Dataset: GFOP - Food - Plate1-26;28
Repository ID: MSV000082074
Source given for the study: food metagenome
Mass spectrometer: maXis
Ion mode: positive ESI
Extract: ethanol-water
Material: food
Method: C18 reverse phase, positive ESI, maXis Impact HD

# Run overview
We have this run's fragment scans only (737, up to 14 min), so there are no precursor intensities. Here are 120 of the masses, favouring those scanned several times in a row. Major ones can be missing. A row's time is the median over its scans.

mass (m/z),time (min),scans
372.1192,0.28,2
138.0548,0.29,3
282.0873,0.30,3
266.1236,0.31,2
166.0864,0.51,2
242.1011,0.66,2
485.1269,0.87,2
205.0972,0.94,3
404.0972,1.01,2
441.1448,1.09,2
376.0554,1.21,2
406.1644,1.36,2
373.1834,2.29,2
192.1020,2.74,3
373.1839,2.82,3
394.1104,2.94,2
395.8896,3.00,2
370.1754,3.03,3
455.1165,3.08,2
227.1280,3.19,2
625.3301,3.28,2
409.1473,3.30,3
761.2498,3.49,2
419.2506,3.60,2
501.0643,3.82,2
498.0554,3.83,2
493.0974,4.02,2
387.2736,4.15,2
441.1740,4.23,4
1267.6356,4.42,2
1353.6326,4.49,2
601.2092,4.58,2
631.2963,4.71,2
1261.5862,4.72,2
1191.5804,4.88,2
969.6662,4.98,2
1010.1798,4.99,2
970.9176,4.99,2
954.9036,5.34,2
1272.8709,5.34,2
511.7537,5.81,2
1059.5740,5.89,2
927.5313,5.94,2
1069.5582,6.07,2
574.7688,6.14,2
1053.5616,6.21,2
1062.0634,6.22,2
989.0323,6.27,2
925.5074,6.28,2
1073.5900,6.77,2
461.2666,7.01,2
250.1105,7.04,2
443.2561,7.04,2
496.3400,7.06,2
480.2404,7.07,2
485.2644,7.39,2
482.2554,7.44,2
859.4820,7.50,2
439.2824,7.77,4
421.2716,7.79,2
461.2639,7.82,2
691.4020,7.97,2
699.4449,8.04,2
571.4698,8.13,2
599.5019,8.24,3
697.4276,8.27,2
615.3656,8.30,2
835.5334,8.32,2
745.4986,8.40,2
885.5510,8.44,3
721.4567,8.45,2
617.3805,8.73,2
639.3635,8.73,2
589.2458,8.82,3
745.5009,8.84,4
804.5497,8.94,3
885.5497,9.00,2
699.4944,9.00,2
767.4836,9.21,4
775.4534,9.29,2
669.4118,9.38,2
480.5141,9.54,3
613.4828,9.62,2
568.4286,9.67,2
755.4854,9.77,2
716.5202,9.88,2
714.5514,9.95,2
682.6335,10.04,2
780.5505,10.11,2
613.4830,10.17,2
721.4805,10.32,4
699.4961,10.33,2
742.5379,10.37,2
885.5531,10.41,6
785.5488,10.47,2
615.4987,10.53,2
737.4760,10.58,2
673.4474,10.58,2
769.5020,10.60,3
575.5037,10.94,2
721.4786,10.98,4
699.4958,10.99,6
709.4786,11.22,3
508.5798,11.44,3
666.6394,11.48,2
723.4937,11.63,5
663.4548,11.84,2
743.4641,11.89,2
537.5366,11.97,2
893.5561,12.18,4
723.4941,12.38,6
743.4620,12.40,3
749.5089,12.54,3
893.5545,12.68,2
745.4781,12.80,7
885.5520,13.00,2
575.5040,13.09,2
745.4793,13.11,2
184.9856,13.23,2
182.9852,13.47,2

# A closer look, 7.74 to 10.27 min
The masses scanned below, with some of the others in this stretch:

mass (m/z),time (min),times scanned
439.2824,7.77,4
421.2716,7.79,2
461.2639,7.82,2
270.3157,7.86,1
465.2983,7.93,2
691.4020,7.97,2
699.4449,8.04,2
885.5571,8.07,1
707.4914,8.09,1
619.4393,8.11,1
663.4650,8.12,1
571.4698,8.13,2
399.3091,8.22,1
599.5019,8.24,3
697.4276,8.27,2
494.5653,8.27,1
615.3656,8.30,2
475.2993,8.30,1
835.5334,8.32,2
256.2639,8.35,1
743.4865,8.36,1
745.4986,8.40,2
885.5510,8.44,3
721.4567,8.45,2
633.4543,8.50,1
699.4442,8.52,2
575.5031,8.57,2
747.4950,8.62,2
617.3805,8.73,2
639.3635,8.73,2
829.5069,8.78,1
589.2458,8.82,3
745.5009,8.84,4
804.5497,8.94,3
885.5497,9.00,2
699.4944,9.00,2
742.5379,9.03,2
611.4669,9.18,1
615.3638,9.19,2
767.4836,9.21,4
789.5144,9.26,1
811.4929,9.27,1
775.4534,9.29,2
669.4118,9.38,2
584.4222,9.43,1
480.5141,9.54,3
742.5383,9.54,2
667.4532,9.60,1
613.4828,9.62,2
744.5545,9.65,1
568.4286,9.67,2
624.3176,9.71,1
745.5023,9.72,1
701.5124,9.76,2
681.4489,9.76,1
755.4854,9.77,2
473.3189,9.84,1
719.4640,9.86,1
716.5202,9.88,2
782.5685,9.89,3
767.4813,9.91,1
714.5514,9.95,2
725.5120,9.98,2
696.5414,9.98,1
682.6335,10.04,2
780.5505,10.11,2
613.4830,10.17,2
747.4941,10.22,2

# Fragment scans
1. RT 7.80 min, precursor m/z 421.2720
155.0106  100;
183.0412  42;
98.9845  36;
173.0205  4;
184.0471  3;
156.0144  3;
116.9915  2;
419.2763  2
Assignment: Composition C21H42O6P+; not identified further. Another ion of the same compound would help confirm this.
Peak assignments:
  98.9845 = H4O4P+
  155.0106 = C3H8O5P+
  183.0412 = C5H12O5P+

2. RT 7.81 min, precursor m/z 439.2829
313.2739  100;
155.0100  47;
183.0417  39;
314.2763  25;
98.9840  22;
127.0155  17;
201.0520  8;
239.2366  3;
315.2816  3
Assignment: Tentatively CCCCCCCCCCCCCCCC(=O)OCC(O)COP(=O)(O)OCC or a related isomer (C21H43O7P, [M+H]+). Class: Glycerophospholipids.
Peak assignments:
  98.9840 = H4O4P+
  127.0155 = C2H8O4P+
  155.0100 = C3H8O5P+
  183.0417 = C5H12O5P+
  201.0520 = C5H14O6P+
  313.2739 = C19H37O3+

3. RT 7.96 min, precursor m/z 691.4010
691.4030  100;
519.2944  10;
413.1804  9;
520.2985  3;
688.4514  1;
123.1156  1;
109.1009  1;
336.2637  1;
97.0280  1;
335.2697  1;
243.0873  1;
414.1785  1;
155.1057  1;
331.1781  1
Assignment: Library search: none. No formula scored well. Small ions: 109.1009 C8H13+, 97.0280 C5H5O2+.

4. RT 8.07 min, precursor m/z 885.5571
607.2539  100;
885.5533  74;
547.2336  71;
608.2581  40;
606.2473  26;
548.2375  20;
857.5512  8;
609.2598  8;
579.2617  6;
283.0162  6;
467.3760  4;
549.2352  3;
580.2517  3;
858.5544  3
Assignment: C55H73N4O6+; most likely C55H72N4O6 as [M+H]+. No structure assigned. Class: Tetrapyrroles and derivatives.
Peak assignments:
  547.2336 = C33H31N4O4+
  606.2473 = C35H34N4O6+•
  607.2539 = C35H35N4O6+
  885.5533 = C55H73N4O6+ precursor

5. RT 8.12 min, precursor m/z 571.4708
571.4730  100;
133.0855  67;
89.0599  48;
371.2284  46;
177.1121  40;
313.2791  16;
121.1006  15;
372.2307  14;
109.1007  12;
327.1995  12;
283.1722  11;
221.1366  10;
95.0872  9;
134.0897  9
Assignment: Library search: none. No formula scored well. Small ions: 133.0855 C6H13O3+, 121.1006 C9H13+, 109.1007 C8H13+, 89.0599 C4H9O2+. Possible markers: 133.0855 (polyethylene glycol unit), 89.0599 (polyethylene glycol unit).

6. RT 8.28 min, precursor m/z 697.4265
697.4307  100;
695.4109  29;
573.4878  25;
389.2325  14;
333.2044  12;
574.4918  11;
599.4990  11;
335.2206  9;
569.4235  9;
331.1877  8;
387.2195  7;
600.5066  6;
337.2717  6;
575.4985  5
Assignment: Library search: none. No formula scored well.

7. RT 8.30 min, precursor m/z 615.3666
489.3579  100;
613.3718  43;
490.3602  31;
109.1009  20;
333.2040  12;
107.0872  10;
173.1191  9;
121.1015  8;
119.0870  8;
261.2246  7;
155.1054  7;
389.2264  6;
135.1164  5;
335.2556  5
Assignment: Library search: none. No formula scored well. Small ions: 135.1164 C10H15+, 121.1015 C9H13+, 109.1009 C8H13+.

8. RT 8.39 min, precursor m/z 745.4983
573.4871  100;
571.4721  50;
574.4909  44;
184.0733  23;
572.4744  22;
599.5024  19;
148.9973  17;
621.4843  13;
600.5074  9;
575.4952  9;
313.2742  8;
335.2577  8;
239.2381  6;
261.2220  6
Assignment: C40H74O10P+; most likely C40H73O10P as [M+H]+. No structure assigned. Class: Glycerophospholipids.
Peak assignments:
  313.2742 = C19H37O3+
  335.2577 = C21H35O3+
  571.4721 = C37H63O4+
  573.4871 = C37H65O4+
  599.5024 = C39H67O4+
  621.4843 = C34H70O7P+

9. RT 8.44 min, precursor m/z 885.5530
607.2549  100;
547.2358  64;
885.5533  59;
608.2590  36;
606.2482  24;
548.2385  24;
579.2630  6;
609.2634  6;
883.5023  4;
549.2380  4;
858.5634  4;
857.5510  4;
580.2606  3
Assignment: C55H73N4O6+; most likely C55H72N4O6 as [M+H]+. No structure assigned. Class: Tetrapyrroles and derivatives.
Peak assignments:
  547.2358 = C35H33NO5+•
  606.2482 = C35H34N4O6+•
  607.2549 = C35H35N4O6+
  885.5533 = C55H73N4O6+ precursor

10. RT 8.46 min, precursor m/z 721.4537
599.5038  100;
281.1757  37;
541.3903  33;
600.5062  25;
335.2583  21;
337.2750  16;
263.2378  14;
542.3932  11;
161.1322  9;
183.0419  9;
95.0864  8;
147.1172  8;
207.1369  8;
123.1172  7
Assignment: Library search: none. No formula scored well. Mass differences fit C6H12O6 to 541.3903. Small ions: 161.1322 C12H17+.

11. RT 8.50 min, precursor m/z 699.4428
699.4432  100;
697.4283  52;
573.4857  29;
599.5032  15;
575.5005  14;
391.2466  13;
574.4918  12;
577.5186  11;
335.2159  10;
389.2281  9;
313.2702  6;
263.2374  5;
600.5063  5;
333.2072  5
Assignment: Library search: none. No formula scored well.

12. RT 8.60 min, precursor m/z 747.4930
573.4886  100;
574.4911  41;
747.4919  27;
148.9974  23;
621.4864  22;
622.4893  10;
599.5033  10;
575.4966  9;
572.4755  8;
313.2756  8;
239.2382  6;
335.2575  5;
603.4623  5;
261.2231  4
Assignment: [M+Na]+ of C41H73O8P; probably CCCCCC=CCC=CCCCCCCCC(=O)OCC(COP(=O)(O)OCC)OC(=O)CCCCCCCC=CCC=CCCCCC or a near isomer. Class: Glycerophospholipids.
Peak assignments:
  148.9974 = C2H7NaO4P+
  335.2575 = C21H35O3+
  573.4886 = C37H65O4+
  599.5033 = C39H67O4+
  747.4919 = C41H73NaO8P+ precursor
Chance of each structure for C41H73O8P [M+Na]+:
  CCCCCC=CCC=CCCCCCCCC(=O)OCC(COP(=O)(O)OCC)OC(=O)CCCCCCCC=CCC=CCCCCC, p=17%
  CCCCCC=CCC=CCC=CCC=CCCCC(=O)OC(COC(=O)CCCCCCCCCCCCCCC)COP(=O)(O)OCC, p=12%
  CCC=CCC=CCC=CCC=CCCC(=O)OC(COC(=O)CCCCCCCCCCCCCCCCCCC)COP(=O)(O)OCC, p=6%
  not listed, p=65%

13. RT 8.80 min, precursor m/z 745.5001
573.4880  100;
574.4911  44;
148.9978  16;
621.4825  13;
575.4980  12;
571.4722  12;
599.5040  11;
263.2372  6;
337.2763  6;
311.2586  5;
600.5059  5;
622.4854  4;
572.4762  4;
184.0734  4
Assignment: C40H74O10P+; most likely C40H73O10P as [M+H]+. No structure assigned. Class: Glycerophospholipids.
Peak assignments:
  263.2372 = C18H31O+
  311.2586 = C19H35O3+
  571.4722 = C37H63O4+
  573.4880 = C37H65O4+
  599.5040 = C39H67O4+
  621.4825 = C34H70O7P+

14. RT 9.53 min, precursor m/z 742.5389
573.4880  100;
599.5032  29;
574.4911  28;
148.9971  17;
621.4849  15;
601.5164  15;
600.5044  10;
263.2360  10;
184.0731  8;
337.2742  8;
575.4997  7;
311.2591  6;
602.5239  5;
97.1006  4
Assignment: Composition C41H77NO8P+; not identified further. Class: Glycerophospholipids.
Peak assignments:
  184.0731 = C5H15NO4P+
  263.2360 = C18H31O+
  337.2742 = C21H37O3+
  573.4880 = C37H65O4+
  599.5032 = C39H67O4+
  601.5164 = C39H69O4+
  621.4849 = C34H70O7P+

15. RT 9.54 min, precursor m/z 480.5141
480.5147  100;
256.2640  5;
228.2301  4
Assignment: Composition C32H66NO+; not identified further.
Peak assignments:
  256.2640 = C16H34NO+
  480.5147 = C32H66NO+ precursor
Chance of each structure for C32H65NO [M+H]+:
  N-octadecyltetradecanamide, CCCCCCCCCCCCCCCCCCNC(=O)CCCCCCCCCCCCC, p=8%
  N-hexadecylhexadecanamide, CCCCCCCCCCCCCCCCNC(=O)CCCCCCCCCCCCCCC, p=6%
  not listed, p=86%

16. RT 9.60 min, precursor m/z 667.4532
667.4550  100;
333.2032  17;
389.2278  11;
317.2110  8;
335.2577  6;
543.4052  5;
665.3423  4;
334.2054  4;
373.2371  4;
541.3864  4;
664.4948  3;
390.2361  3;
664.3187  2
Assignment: Best ion formula, uncertain: C39H64NaO7+.
Peak assignments:
  317.2110 = C20H29O3+
  333.2032 = C18H30NaO4+
  335.2577 = C21H35O3+
  373.2371 = C23H33O4+
  390.2361 = C21H35NaO5+•
  543.4052 = C34H55O5+
  667.4550 = C39H64NaO7+ precursor
Chance of each structure for C39H64O7 [M+Na]+:
  DG(9D3/9D3/0:0), CCCc1oc(CCCCCCCCC(=O)OCC(CO)OC(=O)CCCCCCCCc2oc(CCC)c(C)c2C)c(C)c1C, p=9%
  not listed, p=91%

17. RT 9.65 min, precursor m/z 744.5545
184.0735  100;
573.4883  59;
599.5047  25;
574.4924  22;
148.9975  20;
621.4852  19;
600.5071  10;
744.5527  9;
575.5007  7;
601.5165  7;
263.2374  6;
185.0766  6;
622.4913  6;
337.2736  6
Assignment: Composition C41H79NO8P+; not identified further. Class: Glycerophospholipids.
Peak assignments:
  184.0735 = C5H15NO4P+
  263.2374 = C18H31O+
  337.2736 = C21H37O3+
  573.4883 = C37H65O4+
  575.5007 = C37H67O4+
  601.5165 = C39H69O4+
  621.4852 = C34H70O7P+
  744.5527 = C41H79NO8P+ precursor

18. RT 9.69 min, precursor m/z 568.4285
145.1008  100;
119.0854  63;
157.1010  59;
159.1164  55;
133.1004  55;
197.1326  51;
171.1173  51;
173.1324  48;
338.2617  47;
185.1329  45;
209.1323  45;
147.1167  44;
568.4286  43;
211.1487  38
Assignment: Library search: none. No formula scored well. Small ions: 173.1324 C13H17+, 159.1164 C12H15+, 157.1010 C12H13+, 147.1167 C11H15+, 145.1008 C11H13+, 133.1004 C10H13+, 119.0854 C9H11+.

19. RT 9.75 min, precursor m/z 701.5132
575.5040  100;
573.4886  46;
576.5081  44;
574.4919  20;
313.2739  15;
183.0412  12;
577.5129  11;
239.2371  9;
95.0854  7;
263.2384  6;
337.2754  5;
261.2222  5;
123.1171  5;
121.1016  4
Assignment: Tentatively 1-palmitoyl-2-linoleoyl-glycero-3-phosphoethanol, CCCCCC=CCC=CCCCCCCCC(=O)OC(COC(=O)CCCCCCCCCCCCCCC)COP(=O)(O)OCC or a related isomer (C39H73O8P, [M+H]+). Class: Glycerophospholipids.
Peak assignments:
  95.0854 = C7H11+
  123.1171 = C9H15+
  183.0412 = C5H12O5P+
  239.2371 = C16H31O+
  313.2739 = C19H37O3+
  573.4886 = C37H65O4+
  575.5040 = C37H67O4+

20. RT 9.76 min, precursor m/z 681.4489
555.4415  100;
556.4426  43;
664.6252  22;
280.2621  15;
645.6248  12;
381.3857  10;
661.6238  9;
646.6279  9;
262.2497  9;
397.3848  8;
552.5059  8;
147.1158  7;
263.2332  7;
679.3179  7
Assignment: C38H66O8P+; most likely C38H65O8P as [M+H]+. No structure assigned. Class: Glycerophospholipids.
Peak assignments:
  147.1158 = C11H15+
  555.4415 = C36H59O4+
Chance of each structure for C38H65O8P [M+H]+:
  CCC=CCC=CCC=CCCCCCC(=O)OC(COC(=O)CCCCCCCC=CCC=CCCCC)COP(=O)(O)OCC, p=21%
  CCC=CCC=CCC=CCC=CCCCCCCC(=O)OC(COC(=O)CCCCCCCC=CCCC)COP(=O)(O)OCC, p=18%
  CCC=CCC=CCC=CCC=CCCCCC(=O)OC(COC(=O)CCCCCCCC=CCCCCC)COP(=O)(O)OCC, p=12%
  CCC=CCC=CCC=CCC=CCCC(=O)OC(COC(=O)CCCCCCCC=CCCCCCCC)COP(=O)(O)OCC, p=7%
  CCC=CCC=CCC=CCC=CCC=CCCCC(=O)OC(COC(=O)CCCCCCCCCCCC)COP(=O)(O)OCC, p=5%
  not listed, p=37%

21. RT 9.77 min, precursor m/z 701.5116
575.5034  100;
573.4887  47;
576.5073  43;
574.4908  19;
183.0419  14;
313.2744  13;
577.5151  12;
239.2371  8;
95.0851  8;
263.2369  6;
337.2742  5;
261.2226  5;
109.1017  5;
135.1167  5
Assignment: Tentatively 1-palmitoyl-2-linoleoyl-glycero-3-phosphoethanol, CCCCCC=CCC=CCCCCCCCC(=O)OC(COC(=O)CCCCCCCCCCCCCCC)COP(=O)(O)OCC or a related isomer (C39H73O8P, [M+H]+). Class: Glycerophospholipids.
Peak assignments:
  95.0851 = C7H11+
  109.1017 = C8H13+
  135.1167 = C10H15+
  183.0419 = C5H12O5P+
  239.2371 = C16H31O+
  263.2369 = C18H31O+
  337.2742 = C21H37O3+
  573.4887 = C37H65O4+
  575.5034 = C37H67O4+

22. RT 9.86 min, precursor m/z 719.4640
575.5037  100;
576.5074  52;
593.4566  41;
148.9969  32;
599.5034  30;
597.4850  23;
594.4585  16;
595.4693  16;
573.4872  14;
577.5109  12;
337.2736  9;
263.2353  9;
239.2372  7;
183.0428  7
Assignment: Best ion formula, uncertain: C41H68O8P+. A better scan would help confirm this.

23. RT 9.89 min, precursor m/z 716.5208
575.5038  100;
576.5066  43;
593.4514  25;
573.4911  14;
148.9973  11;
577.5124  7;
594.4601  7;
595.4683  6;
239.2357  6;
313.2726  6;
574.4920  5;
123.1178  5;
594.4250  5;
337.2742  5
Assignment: [M+H]+ of PE 34:2, C39H74NO8P (rule-based lipid annotation).
Peak assignments:
  239.2357 = C16H31O+
  313.2726 = C19H37O3+
  337.2742 = C21H37O3+
  575.5038 = C37H67O4+
  593.4514 = C32H66O7P+
  595.4683 = C32H68O7P+

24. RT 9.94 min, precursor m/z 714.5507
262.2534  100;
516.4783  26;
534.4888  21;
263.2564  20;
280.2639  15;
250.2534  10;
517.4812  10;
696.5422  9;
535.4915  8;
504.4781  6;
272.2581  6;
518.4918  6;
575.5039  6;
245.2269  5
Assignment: Tentatively the lipid HexCer 34:2;O3 (C40H75NO9, [M+H]+).
Peak assignments:
  245.2269 = C18H29+
  250.2534 = C17H32N+
  262.2534 = C18H32N+
  272.2581 = C16H34NO2+
  280.2639 = C18H34NO+
  504.4781 = C33H62NO2+
  516.4783 = C34H62NO2+
  518.4918 = C34H64NO2+
  534.4888 = C34H64NO3+
  575.5039 = C37H67O4+

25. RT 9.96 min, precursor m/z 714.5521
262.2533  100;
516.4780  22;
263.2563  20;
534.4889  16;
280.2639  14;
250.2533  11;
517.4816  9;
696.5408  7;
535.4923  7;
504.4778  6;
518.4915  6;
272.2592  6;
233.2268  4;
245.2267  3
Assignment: Tentatively the lipid HexCer 34:2;O3 (C40H75NO9, [M+H]+).
Peak assignments:
  233.2268 = C17H29+
  250.2533 = C17H32N+
  262.2533 = C18H32N+
  280.2639 = C18H34NO+
  504.4778 = C33H62NO2+
  516.4780 = C34H62NO2+
  518.4915 = C34H64NO2+
  534.4889 = C34H64NO3+
  696.5408 = C40H74NO8+ loss of H2O

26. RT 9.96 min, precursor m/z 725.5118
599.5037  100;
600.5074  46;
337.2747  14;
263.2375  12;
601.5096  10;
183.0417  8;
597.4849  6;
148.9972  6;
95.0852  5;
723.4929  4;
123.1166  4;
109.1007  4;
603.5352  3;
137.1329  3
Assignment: C41H74O8P+; most likely C41H73O8P as [M+H]+. No structure assigned.
Peak assignments:
  95.0852 = C7H11+
  123.1166 = C9H15+
  183.0417 = C5H12O5P+
  263.2375 = C18H31O+
  599.5037 = C39H67O4+

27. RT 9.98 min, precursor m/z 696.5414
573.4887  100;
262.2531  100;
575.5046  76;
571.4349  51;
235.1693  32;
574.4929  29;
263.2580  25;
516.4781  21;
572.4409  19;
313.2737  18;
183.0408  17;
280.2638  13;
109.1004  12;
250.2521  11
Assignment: Probably HexCer 34:3;O2, C40H73NO8, as [M+H]+.
Peak assignments:
  109.1004 = C8H13+
  235.1693 = C15H23O2+
  250.2521 = C17H32N+
  262.2531 = C18H32N+
  280.2638 = C18H34NO+
  313.2737 = C19H37O3+
  516.4781 = C34H62NO2+
  573.4887 = C37H65O4+

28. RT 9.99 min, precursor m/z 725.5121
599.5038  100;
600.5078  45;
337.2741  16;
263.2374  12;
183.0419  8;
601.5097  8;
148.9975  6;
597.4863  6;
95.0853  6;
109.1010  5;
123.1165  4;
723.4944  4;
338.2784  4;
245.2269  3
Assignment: C41H74O8P+; most likely C41H73O8P as [M+H]+. No structure assigned.
Peak assignments:
  95.0853 = C7H11+
  109.1010 = C8H13+
  123.1165 = C9H15+
  183.0419 = C5H12O5P+
  263.2374 = C18H31O+
  337.2741 = C21H37O3+
  599.5038 = C39H67O4+

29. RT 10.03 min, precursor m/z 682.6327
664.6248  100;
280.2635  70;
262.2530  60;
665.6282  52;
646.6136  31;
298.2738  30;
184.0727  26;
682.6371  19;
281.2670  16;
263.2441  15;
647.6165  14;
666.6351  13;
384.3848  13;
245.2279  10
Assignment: C42H84NO5+; most likely C42H83NO5 as [M+H]+. No structure assigned. Class: Sphingolipids.
Peak assignments:
  262.2530 = C18H32N+
  280.2635 = C18H34NO+
  298.2738 = C18H36NO2+
  646.6136 = C42H80NO3+ loss of 2 H2O
  664.6248 = C42H82NO4+ loss of H2O
  682.6371 = C42H84NO5+ precursor

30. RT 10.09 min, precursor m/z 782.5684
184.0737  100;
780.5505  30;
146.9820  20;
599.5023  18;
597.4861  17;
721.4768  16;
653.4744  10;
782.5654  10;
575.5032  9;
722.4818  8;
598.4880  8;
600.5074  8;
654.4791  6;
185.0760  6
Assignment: Best ion formula, uncertain: C44H81NO8P+. Class: Glycerophospholipids.
Peak assignments:
  184.0737 = C5H15NO4P+
  575.5032 = C37H67O4+
  599.5023 = C39H67O4+
  782.5654 = C44H81NO8P+ precursor

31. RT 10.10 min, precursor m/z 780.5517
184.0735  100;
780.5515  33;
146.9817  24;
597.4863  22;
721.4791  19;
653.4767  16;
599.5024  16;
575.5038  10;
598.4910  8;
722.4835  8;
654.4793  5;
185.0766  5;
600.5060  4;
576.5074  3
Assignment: Best ion formula, uncertain: C42H80NNaO8P+. Class: Glycerophospholipids.
Peak assignments:
  146.9817 = C2H5NaO4P+
  575.5038 = C37H67O4+
  599.5024 = C39H67O4+
  653.4767 = C37H68NO6P+•
  721.4791 = C39H71NaO8P+ loss of C3H9N
  780.5515 = C42H80NNaO8P+ precursor

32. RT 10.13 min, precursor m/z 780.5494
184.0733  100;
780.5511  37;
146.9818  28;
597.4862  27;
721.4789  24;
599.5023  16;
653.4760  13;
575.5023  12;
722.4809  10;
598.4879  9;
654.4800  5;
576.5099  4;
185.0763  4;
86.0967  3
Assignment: Best ion formula, uncertain: C42H80NNaO8P+. Class: Glycerophospholipids.
Peak assignments:
  146.9818 = C2H5NaO4P+
  575.5023 = C37H67O4+
  599.5023 = C39H67O4+
  721.4789 = C39H71NaO8P+ loss of C3H9N
  780.5511 = C42H80NNaO8P+ precursor

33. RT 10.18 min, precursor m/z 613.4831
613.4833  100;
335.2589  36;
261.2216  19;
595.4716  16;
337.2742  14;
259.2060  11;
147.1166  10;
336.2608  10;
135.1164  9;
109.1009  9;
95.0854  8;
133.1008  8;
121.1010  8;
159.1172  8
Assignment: Composition C39H65O5+; not identified further. Class: Glycerolipids.
Peak assignments:
  95.0854 = C7H11+
  109.1009 = C8H13+
  121.1010 = C9H13+
  133.1008 = C10H13+
  135.1164 = C10H15+
  147.1166 = C11H15+
  159.1172 = C12H15+
  259.2060 = C18H27O+
  261.2216 = C18H29O+
  337.2742 = C21H37O3+
  595.4716 = C39H63O4+ loss of H2O
  613.4833 = C39H65O5+ precursor

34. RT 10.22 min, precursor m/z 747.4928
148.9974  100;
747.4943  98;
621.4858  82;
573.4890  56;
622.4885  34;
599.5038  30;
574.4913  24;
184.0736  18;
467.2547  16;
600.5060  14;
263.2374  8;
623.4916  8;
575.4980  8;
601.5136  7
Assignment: [M+Na]+ of C41H73O8P; probably CCCCCC=CCC=CCCCCCCCC(=O)OCC(COP(=O)(O)OCC)OC(=O)CCCCCCCC=CCC=CCCCCC or a near isomer. Class: Glycerophospholipids.
Peak assignments:
  148.9974 = C2H7NaO4P+
  263.2374 = C18H31O+
  467.2547 = C25H40O6P+
  599.5038 = C39H67O4+
  747.4943 = C41H73NaO8P+ precursor
Chance of each structure for C41H73O8P [M+Na]+:
  CCCCCC=CCC=CCCCCCCCC(=O)OCC(COP(=O)(O)OCC)OC(=O)CCCCCCCC=CCC=CCCCCC, p=27%
  CCCCCC=CCC=CCC=CCC=CCCCC(=O)OC(COC(=O)CCCCCCCCCCCCCCC)COP(=O)(O)OCC, p=12%
  CCC=CCC=CCC=CCC=CCCC(=O)OC(COC(=O)CCCCCCCCCCCCCCCCCCC)COP(=O)(O)OCC, p=6%
  not listed, p=55%

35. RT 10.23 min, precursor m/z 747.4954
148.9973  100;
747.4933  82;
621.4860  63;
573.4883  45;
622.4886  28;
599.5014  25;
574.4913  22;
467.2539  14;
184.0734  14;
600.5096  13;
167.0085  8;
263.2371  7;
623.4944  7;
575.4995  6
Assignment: [M+Na]+ of C41H73O8P; probably CCCCCC=CCC=CCCCCCCCC(=O)OCC(COP(=O)(O)OCC)OC(=O)CCCCCCCC=CCC=CCCCCC or a near isomer. Class: Glycerophospholipids.
Peak assignments:
  148.9973 = C2H7NaO4P+
  167.0085 = C2H9NaO5P+
  263.2371 = C18H31O+
  573.4883 = C37H65O4+
  575.4995 = C35H68NaO4+
  747.4933 = C41H73NaO8P+ precursor
Chance of each structure for C41H73O8P [M+Na]+:
  CCCCCC=CCC=CCCCCCCCC(=O)OCC(COP(=O)(O)OCC)OC(=O)CCCCCCCC=CCC=CCCCCC, p=27%
  CCCCCC=CCC=CCC=CCC=CCCCC(=O)OC(COC(=O)CCCCCCCCCCCCCCC)COP(=O)(O)OCC, p=12%
  CCC=CCC=CCC=CCC=CCCC(=O)OC(COC(=O)CCCCCCCCCCCCCCCCCCC)COP(=O)(O)OCC, p=6%
  not listed, p=55%

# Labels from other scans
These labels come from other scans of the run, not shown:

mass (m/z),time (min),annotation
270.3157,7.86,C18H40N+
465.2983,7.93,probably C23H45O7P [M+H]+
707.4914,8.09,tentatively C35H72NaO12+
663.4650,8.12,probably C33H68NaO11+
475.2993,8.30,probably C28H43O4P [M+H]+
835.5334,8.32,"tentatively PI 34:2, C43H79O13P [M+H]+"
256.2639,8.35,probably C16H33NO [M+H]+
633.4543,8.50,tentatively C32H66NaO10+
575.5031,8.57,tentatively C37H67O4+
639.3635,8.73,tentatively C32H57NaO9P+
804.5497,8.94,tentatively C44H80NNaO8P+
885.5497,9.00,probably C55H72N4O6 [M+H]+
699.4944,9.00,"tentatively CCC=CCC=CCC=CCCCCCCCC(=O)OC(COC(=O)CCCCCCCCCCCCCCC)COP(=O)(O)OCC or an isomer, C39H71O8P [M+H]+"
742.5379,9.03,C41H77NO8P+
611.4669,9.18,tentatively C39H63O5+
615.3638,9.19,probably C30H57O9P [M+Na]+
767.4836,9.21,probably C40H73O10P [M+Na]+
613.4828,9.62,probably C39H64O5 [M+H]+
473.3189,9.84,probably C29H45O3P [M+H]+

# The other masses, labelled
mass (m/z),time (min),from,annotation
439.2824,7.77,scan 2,"tentatively CCCCCCCCCCCCCCCC(=O)OCC(O)COP(=O)(O)OCC or an isomer, C21H43O7P [M+H]+"
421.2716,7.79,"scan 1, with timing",probably [M+H-H2O]+ of the molecule that gives 439.2824 (tentatively CCCCCCCCCCCCCCCC(=O)OCC(O)COP(=O)(O)OCC or an isomer)
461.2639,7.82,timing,probably [M+Na]+ of the molecule that gives 439.2824 (tentatively CCCCCCCCCCCCCCCC(=O)OCC(O)COP(=O)(O)OCC or an isomer)
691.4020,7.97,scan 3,unknown
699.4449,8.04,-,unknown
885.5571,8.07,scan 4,probably C55H72N4O6 [M+H]+
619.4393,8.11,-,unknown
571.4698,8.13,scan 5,unknown
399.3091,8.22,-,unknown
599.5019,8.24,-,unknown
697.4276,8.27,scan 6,unknown
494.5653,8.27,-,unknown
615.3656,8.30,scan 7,unknown
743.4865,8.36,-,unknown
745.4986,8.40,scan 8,probably C40H73O10P [M+H]+
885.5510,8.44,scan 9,probably C55H72N4O6 [M+H]+
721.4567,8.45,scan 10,unknown
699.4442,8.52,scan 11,unknown
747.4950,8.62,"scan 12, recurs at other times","likely CCCCCC=CCC=CCCCCCCCC(=O)OCC(COP(=O)(O)OCC)OC(=O)CCCCCCCC=CCC=CCCCCC or an isomer, C41H73O8P [M+Na]+ (perhaps background, or a peak's tail)"
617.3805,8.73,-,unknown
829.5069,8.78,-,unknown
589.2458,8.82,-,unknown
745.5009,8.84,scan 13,probably C40H73O10P [M+H]+
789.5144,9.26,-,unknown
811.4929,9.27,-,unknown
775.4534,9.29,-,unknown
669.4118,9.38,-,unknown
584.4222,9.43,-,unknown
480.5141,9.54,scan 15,C32H66NO+
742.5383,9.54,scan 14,C41H77NO8P+
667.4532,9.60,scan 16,tentatively C39H64NaO7+
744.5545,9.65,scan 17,C41H79NO8P+
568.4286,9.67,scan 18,unknown
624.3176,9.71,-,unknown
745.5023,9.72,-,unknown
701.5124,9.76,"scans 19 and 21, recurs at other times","tentatively 1-palmitoyl-2-linoleoyl-glycero-3-phosphoethanol or an isomer, C39H73O8P [M+H]+ (perhaps background, or a peak's tail)"
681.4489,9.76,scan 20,probably C38H65O8P [M+H]+
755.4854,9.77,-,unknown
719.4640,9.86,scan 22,tentatively C41H68O8P+
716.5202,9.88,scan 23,"PE 34:2, C39H74NO8P [M+H]+"
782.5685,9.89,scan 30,tentatively C44H81NO8P+
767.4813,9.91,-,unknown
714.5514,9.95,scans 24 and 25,"tentatively HexCer 34:2;O3, C40H75NO9 [M+H]+"
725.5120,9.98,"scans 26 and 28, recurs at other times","probably C41H73O8P [M+H]+ (perhaps background, or a peak's tail)"
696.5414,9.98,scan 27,"likely HexCer 34:3;O2, C40H73NO8 [M+H]+"
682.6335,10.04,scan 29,probably C42H83NO5 [M+H]+
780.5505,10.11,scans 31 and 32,tentatively C42H80NNaO8P+
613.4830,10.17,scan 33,C39H65O5+
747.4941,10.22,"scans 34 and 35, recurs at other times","likely CCCCCC=CCC=CCCCCCCCC(=O)OCC(COP(=O)(O)OCC)OC(=O)CCCCCCCC=CCC=CCCCCC or an isomer, C41H73O8P [M+Na]+ (perhaps background, or a peak's tail)"

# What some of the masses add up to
- At 7.77 min, 3 masses probably come from one molecule, tentatively CCCCCCCCCCCCCCCC(=O)OCC(O)COP(=O)(O)OCC or an isomer (C21H43O7P): 439.2824 [M+H]+, 461.2639 [M+Na]+ and 421.2716 [M+H-H2O]+.